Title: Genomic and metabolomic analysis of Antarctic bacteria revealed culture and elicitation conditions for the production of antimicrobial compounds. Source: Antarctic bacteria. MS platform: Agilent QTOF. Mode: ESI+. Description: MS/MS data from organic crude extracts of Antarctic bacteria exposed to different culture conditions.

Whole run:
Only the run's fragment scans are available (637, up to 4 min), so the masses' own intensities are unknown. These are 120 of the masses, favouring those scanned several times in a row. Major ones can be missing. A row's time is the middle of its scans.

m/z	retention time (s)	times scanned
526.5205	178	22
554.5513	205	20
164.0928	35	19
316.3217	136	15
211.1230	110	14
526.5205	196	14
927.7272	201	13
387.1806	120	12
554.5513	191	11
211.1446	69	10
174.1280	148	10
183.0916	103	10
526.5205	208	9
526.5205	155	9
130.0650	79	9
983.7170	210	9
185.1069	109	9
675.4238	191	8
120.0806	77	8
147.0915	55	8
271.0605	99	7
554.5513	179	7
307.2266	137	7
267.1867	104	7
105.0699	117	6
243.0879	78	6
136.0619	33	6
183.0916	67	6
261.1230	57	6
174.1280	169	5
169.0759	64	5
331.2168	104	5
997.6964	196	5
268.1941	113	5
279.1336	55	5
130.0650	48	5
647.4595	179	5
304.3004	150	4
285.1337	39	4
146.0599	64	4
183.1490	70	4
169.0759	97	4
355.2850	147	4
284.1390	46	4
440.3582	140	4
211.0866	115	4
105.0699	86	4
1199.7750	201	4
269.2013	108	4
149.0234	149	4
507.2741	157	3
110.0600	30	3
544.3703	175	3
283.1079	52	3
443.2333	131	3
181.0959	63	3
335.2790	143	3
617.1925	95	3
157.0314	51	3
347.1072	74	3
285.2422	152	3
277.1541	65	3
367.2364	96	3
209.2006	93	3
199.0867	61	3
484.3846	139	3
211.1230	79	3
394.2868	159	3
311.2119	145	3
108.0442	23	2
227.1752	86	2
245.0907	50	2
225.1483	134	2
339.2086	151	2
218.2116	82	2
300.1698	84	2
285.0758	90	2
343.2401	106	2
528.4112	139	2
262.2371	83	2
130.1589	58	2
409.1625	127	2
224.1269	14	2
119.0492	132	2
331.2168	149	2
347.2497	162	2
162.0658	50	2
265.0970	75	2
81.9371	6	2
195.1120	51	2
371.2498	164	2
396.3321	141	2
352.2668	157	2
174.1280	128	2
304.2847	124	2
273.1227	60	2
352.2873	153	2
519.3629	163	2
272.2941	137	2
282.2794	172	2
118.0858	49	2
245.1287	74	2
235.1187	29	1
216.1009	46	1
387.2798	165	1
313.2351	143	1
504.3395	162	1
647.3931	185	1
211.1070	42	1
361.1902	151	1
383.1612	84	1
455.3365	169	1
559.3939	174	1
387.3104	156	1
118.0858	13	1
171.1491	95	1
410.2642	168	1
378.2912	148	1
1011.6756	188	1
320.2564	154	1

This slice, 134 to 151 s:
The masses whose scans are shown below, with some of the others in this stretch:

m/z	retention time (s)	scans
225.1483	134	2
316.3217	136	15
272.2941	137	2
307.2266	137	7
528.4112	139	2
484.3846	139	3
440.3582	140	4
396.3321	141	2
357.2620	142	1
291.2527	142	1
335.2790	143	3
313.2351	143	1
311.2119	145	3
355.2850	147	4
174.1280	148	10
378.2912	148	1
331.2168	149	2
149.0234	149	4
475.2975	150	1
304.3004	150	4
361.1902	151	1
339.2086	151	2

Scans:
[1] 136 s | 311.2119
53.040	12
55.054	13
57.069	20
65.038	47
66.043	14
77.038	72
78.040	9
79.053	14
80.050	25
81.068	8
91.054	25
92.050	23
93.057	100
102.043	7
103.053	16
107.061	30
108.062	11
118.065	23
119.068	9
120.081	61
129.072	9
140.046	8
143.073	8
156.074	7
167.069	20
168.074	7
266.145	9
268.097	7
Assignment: Composition C20H27N2O+; not identified further.
Peaks: m/z 53.040 C4H5+; m/z 55.054 C4H7+; m/z 57.069 C4H9+; m/z 65.038 C5H5+; m/z 77.038 C6H5+; m/z 79.053 C6H7+; m/z 80.050 C5H6N+; m/z 91.054 C7H7+; m/z 92.050 C6H6N+; m/z 103.053 C8H7+; m/z 107.061 C6H7N2+; m/z 118.065 C8H8N+; m/z 120.081 C8H10N+

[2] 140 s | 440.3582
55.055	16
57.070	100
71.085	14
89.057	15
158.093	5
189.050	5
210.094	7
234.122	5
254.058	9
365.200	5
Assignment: Ion C22H50NO7+, likely [M+NH4]+ of C22H46O7; structure open. Likely class: Organooxygen compounds.
Peaks: m/z 55.055 C4H7+; m/z 57.070 C4H9+; m/z 71.085 C5H11+; m/z 210.094 C7H16NO6+
Ranked candidates for C22H46O7 [M+NH4]+: CCCCCCCCCCOCCOCCOCCOCCOCCOCCO 0.50; something else 0.50

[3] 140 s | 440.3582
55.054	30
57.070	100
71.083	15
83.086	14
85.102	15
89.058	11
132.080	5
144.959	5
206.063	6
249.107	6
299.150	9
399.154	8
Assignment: Ion C22H50NO7+, likely [M+NH4]+ of C22H46O7; structure open.
Peaks: m/z 55.054 C4H7+; m/z 57.070 C4H9+; m/z 83.086 C6H11+; m/z 85.102 C6H13+; m/z 89.058 C4H9O2+
Ranked candidates for C22H46O7 [M+NH4]+: CCCCCCCCCCOCCOCCOCCOCCOCCOCCO 0.50; something else 0.50

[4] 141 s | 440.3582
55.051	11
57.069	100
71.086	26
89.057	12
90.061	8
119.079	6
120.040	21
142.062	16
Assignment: Ion C22H50NO7+, likely [M+NH4]+ of C22H46O7; structure open.
Peaks: m/z 57.069 C4H9+; m/z 71.086 C5H11+
Ranked candidates for C22H46O7 [M+NH4]+: CCCCCCCCCCOCCOCCOCCOCCOCCOCCO 0.50; something else 0.50

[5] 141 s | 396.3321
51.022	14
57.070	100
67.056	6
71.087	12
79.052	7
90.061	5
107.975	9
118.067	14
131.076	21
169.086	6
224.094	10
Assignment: Ion C20H46NO6+, likely [M+NH4]+ of C20H42O6; structure open. Likely class: Organooxygen compounds. A better scan would help confirm this.
Peaks: m/z 51.022 C4H3+; m/z 57.070 C4H9+; m/z 169.086 C9H13O3+
Ranked candidates for C20H42O6 [M+NH4]+: 2-[2-[2-[2-(2-decoxyethoxy)ethoxy]ethoxy]ethoxy]ethanol, CCCCCCCCCCOCCOCCOCCOCCOCCO 0.27; CCCCCCC(C)CCOCCOCCOCCOCCOCCO 0.04; something else 0.69

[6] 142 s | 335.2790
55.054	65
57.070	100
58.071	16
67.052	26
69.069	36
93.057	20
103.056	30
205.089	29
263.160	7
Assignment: Ion C18H39O5+, likely [M+H]+ of C18H38O5; structure open. Likely class: Organooxygen compounds. A better scan would help confirm this.
Peaks: m/z 55.054 C4H7+; m/z 57.070 C4H9+; m/z 69.069 C5H9+
Ranked candidates for C18H38O5 [M+H]+: 2-[2-[2-(2-decoxyethoxy)ethoxy]ethoxy]ethanol, CCCCCCCCCCOCCOCCOCCOCCO 0.42; 2-[2-[2-[2-(3-methylnonoxy)ethoxy]ethoxy]ethoxy]ethanol, CCCCCCC(C)CCOCCOCCOCCOCCO 0.05; something else 0.53

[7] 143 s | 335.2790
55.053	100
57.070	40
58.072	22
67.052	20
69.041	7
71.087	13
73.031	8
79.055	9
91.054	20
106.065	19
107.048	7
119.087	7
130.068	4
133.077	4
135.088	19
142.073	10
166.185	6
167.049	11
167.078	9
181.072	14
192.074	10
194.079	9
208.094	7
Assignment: Ion C18H39O5+, likely [M+H]+ of C18H38O5; structure open. Likely class: Organooxygen compounds. A better scan would help confirm this.
Peaks: m/z 55.053 C4H7+; m/z 57.070 C4H9+; m/z 79.055 C6H7+; m/z 91.054 C7H7+; m/z 107.048 C7H7O+
Ranked candidates for C18H38O5 [M+H]+: 2-[2-[2-(2-decoxyethoxy)ethoxy]ethoxy]ethanol, CCCCCCCCCCOCCOCCOCCOCCO 0.42; 2-[2-[2-[2-(3-methylnonoxy)ethoxy]ethoxy]ethoxy]ethanol, CCCCCCC(C)CCOCCOCCOCCOCCO 0.05; something else 0.53

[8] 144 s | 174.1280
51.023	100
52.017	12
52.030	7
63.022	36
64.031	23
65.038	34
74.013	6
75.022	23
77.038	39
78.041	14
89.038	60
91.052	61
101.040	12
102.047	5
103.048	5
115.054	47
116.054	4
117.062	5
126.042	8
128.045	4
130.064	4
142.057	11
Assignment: [M+H]+ of C12H15N; best candidate, uncertain: 2,2,4-Trimethyl-1,2-dihydroquinoline, CC1=CC(C)(C)Nc2ccccc21.
Peaks: m/z 51.023 C4H3+; m/z 52.017 C3H2N+; m/z 63.022 C5H3+; m/z 65.038 C5H5+; m/z 77.038 C6H5+; m/z 89.038 C7H5+; m/z 91.052 C7H7+; m/z 115.054 C9H7+; m/z 130.064 C9H8N+
Ranked candidates for C12H15N [M+H]+: 2,2,4-Trimethyl-1,2-dihydroquinoline, CC1=CC(C)(C)Nc2ccccc21 0.55; something else 0.45

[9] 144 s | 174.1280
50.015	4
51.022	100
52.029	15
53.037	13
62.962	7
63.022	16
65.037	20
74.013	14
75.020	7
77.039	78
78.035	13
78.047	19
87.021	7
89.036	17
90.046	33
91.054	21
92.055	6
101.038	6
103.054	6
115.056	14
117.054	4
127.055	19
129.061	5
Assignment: [M+H]+ of C12H15N; best candidate, uncertain: 2,2,4-Trimethyl-1,2-dihydroquinoline, CC1=CC(C)(C)Nc2ccccc21.
Peaks: m/z 51.022 C4H3+; m/z 53.037 C4H5+; m/z 63.022 C5H3+; m/z 65.037 C5H5+; m/z 77.039 C6H5+; m/z 78.035 C5H4N+; m/z 91.054 C7H7+; m/z 101.038 C8H5+; m/z 103.054 C8H7+
Ranked candidates for C12H15N [M+H]+: 2,2,4-Trimethyl-1,2-dihydroquinoline, CC1=CC(C)(C)Nc2ccccc21 0.55; something else 0.45

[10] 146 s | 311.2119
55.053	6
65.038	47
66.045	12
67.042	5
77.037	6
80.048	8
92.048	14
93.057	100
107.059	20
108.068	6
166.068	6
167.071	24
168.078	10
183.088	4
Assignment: Composition C20H27N2O+; not identified further. Likely class: Benzene and substituted derivatives.
Peaks: m/z 55.053 C4H7+; m/z 65.038 C5H5+; m/z 77.037 C6H5+; m/z 92.048 C6H6N+; m/z 107.059 C6H7N2+

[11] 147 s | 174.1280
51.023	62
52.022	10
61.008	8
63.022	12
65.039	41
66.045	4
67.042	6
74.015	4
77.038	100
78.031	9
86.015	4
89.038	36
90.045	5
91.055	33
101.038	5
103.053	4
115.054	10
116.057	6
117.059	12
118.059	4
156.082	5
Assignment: Composition C12H16N+; not identified further.
Peaks: m/z 51.023 C4H3+; m/z 63.022 C5H3+; m/z 65.039 C5H5+; m/z 77.038 C6H5+; m/z 89.038 C7H5+; m/z 91.055 C7H7+; m/z 101.038 C8H5+; m/z 103.053 C8H7+; m/z 115.054 C9H7+

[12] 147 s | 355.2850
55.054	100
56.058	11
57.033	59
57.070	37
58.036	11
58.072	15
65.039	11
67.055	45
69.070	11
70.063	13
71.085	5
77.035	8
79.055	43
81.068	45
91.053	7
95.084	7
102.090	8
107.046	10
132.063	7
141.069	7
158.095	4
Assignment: Composition C21H39O4+; not identified further.
Peaks: m/z 55.054 C4H7+; m/z 57.033 C3H5O+; m/z 57.070 C4H9+; m/z 65.039 C5H5+; m/z 67.055 C5H7+; m/z 69.070 C5H9+; m/z 71.085 C5H11+; m/z 79.055 C6H7+; m/z 91.053 C7H7+; m/z 95.084 C7H11+; m/z 141.069 C11H9+

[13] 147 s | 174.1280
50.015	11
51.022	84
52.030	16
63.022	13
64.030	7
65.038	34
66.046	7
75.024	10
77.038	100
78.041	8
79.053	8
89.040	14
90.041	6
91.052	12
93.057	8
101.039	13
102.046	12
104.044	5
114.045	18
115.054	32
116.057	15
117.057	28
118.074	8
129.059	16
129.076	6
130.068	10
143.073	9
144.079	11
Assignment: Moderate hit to 2,2,4-Trimethyl-1,2-dihydroquinoline, CC1=CC(C)(C)Nc2ccccc21; C12H15N as [M+H]+. The formula is firmer than the structure.
Peaks: m/z 51.022 C4H3+; m/z 63.022 C5H3+; m/z 65.038 C5H5+; m/z 77.038 C6H5+; m/z 89.040 C7H5+; m/z 101.039 C8H5+; m/z 115.054 C9H7+

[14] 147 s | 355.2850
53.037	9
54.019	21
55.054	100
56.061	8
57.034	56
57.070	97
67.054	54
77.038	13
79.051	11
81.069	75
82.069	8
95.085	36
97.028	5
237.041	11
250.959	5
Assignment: Composition C21H39O4+; not identified further.
Peaks: m/z 53.037 C4H5+; m/z 55.054 C4H7+; m/z 57.034 C3H5O+; m/z 57.070 C4H9+; m/z 67.054 C5H7+; m/z 77.038 C6H5+; m/z 81.069 C6H9+; m/z 95.085 C7H11+; m/z 97.028 C5H5O2+

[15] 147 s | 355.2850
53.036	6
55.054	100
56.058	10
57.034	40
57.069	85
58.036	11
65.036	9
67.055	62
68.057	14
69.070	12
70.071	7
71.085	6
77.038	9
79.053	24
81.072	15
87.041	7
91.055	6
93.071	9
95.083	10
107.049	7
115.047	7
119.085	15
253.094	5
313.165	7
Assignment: Composition C21H39O4+; not identified further.
Peaks: m/z 55.054 C4H7+; m/z 57.034 C3H5O+; m/z 57.069 C4H9+; m/z 67.055 C5H7+; m/z 69.070 C5H9+; m/z 71.085 C5H11+; m/z 77.038 C6H5+; m/z 79.053 C6H7+; m/z 91.055 C7H7+; m/z 93.071 C7H9+; m/z 107.049 C7H7O+; m/z 119.085 C9H11+

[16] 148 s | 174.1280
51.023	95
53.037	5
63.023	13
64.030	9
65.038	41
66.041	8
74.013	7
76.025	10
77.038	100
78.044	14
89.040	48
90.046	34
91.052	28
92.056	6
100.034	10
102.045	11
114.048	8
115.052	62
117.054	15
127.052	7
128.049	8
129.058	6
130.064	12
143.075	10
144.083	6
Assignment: [M+H]+ of C12H15N; best candidate, uncertain: 2,2,4-Trimethyl-1,2-dihydroquinoline, CC1=CC(C)(C)Nc2ccccc21.
Peaks: m/z 51.023 C4H3+; m/z 53.037 C4H5+; m/z 63.023 C5H3+; m/z 65.038 C5H5+; m/z 77.038 C6H5+; m/z 91.052 C7H7+; m/z 115.052 C9H7+; m/z 130.064 C9H8N+
Ranked candidates for C12H15N [M+H]+: 2,2,4-Trimethyl-1,2-dihydroquinoline, CC1=CC(C)(C)Nc2ccccc21 0.55; something else 0.45

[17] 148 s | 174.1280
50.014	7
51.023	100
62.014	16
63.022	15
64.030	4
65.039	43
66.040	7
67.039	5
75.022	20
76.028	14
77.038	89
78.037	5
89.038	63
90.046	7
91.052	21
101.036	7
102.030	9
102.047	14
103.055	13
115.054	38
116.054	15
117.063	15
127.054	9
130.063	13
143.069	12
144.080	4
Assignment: [M+H]+ of C12H15N; best candidate, uncertain: 2,2,4-Trimethyl-1,2-dihydroquinoline, CC1=CC(C)(C)Nc2ccccc21.
Peaks: m/z 51.023 C4H3+; m/z 63.022 C5H3+; m/z 65.039 C5H5+; m/z 77.038 C6H5+; m/z 89.038 C7H5+; m/z 103.055 C8H7+; m/z 115.054 C9H7+; m/z 130.063 C9H8N+; m/z 144.080 C10H10N+
Ranked candidates for C12H15N [M+H]+: 2,2,4-Trimethyl-1,2-dihydroquinoline, CC1=CC(C)(C)Nc2ccccc21 0.55; something else 0.45

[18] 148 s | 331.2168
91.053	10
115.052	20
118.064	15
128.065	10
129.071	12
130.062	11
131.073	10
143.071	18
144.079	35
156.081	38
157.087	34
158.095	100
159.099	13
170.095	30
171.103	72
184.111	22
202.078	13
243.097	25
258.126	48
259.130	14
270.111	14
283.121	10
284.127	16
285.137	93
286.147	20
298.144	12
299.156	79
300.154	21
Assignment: [M]+ of C23H27N2; best candidate, uncertain: CN1C(=CC2=[N+](C)c3ccccc3C2(C)C)C(C)(C)c2ccccc21.
Peaks: m/z 91.053 C7H7+; m/z 115.052 C9H7+; m/z 118.064 C8H8N+; m/z 129.071 C10H9+; m/z 144.079 C10H10N+; m/z 156.081 C11H10N+; m/z 158.095 C11H12N+; m/z 170.095 C12H12N+; m/z 184.111 C13H14N+; m/z 258.126 C19H16N+
Ranked candidates for C23H27N2 [M]+: CN1C(=CC2=[N+](C)c3ccccc3C2(C)C)C(C)(C)c2ccccc21 0.60; something else 0.40

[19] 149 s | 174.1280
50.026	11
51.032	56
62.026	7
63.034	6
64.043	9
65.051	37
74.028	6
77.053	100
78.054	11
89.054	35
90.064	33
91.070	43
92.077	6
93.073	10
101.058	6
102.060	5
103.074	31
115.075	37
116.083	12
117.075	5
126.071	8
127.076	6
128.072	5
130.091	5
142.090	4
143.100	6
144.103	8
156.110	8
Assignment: Composition C12H16N+; not identified further. A better scan would help confirm this. Some main peaks are unassigned, so the spectrum may be mixed.

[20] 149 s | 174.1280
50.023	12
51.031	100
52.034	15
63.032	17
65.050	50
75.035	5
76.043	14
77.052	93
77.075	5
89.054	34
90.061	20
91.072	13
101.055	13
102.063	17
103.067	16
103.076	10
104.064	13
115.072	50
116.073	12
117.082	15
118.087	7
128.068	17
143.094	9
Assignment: Composition C12H16N+; not identified further. A better scan would help confirm this. Some main peaks are unassigned, so the spectrum may be mixed.

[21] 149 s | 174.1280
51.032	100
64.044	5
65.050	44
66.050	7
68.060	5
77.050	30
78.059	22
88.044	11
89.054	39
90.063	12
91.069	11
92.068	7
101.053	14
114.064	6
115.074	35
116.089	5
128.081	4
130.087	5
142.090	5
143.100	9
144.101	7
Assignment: Composition C12H16N+; not identified further. A better scan would help confirm this. Some main peaks are unassigned, so the spectrum may be mixed.

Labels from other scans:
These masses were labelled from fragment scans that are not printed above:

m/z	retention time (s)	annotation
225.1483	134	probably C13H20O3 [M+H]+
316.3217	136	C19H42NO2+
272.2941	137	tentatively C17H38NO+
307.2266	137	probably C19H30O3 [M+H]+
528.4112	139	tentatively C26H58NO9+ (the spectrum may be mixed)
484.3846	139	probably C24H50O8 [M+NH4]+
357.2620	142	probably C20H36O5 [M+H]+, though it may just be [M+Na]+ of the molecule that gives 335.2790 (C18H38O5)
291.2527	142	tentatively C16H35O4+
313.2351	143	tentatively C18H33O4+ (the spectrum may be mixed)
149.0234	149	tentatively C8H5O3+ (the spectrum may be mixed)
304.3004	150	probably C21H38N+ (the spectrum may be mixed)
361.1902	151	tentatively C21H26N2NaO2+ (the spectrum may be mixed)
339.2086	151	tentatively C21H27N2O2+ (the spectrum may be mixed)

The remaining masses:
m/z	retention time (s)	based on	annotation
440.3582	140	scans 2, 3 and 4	probably C22H46O7 [M+NH4]+
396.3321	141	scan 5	probably C20H42O6 [M+NH4]+
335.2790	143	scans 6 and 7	probably C18H38O5 [M+H]+
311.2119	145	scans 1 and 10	C20H27N2O+
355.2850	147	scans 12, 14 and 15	C21H39O4+
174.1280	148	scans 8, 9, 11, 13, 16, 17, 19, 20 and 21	tentatively 2,2,4-Trimethyl-1,2-dihydroquinoline, C12H15N [M+H]+, usually a lab contaminant
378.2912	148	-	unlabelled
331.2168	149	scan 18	tentatively CN1C(=CC2=[N+](C)c3ccccc3C2(C)C)C(C)(C)c2ccccc21, C23H27N2 [M]+, usually a lab contaminant
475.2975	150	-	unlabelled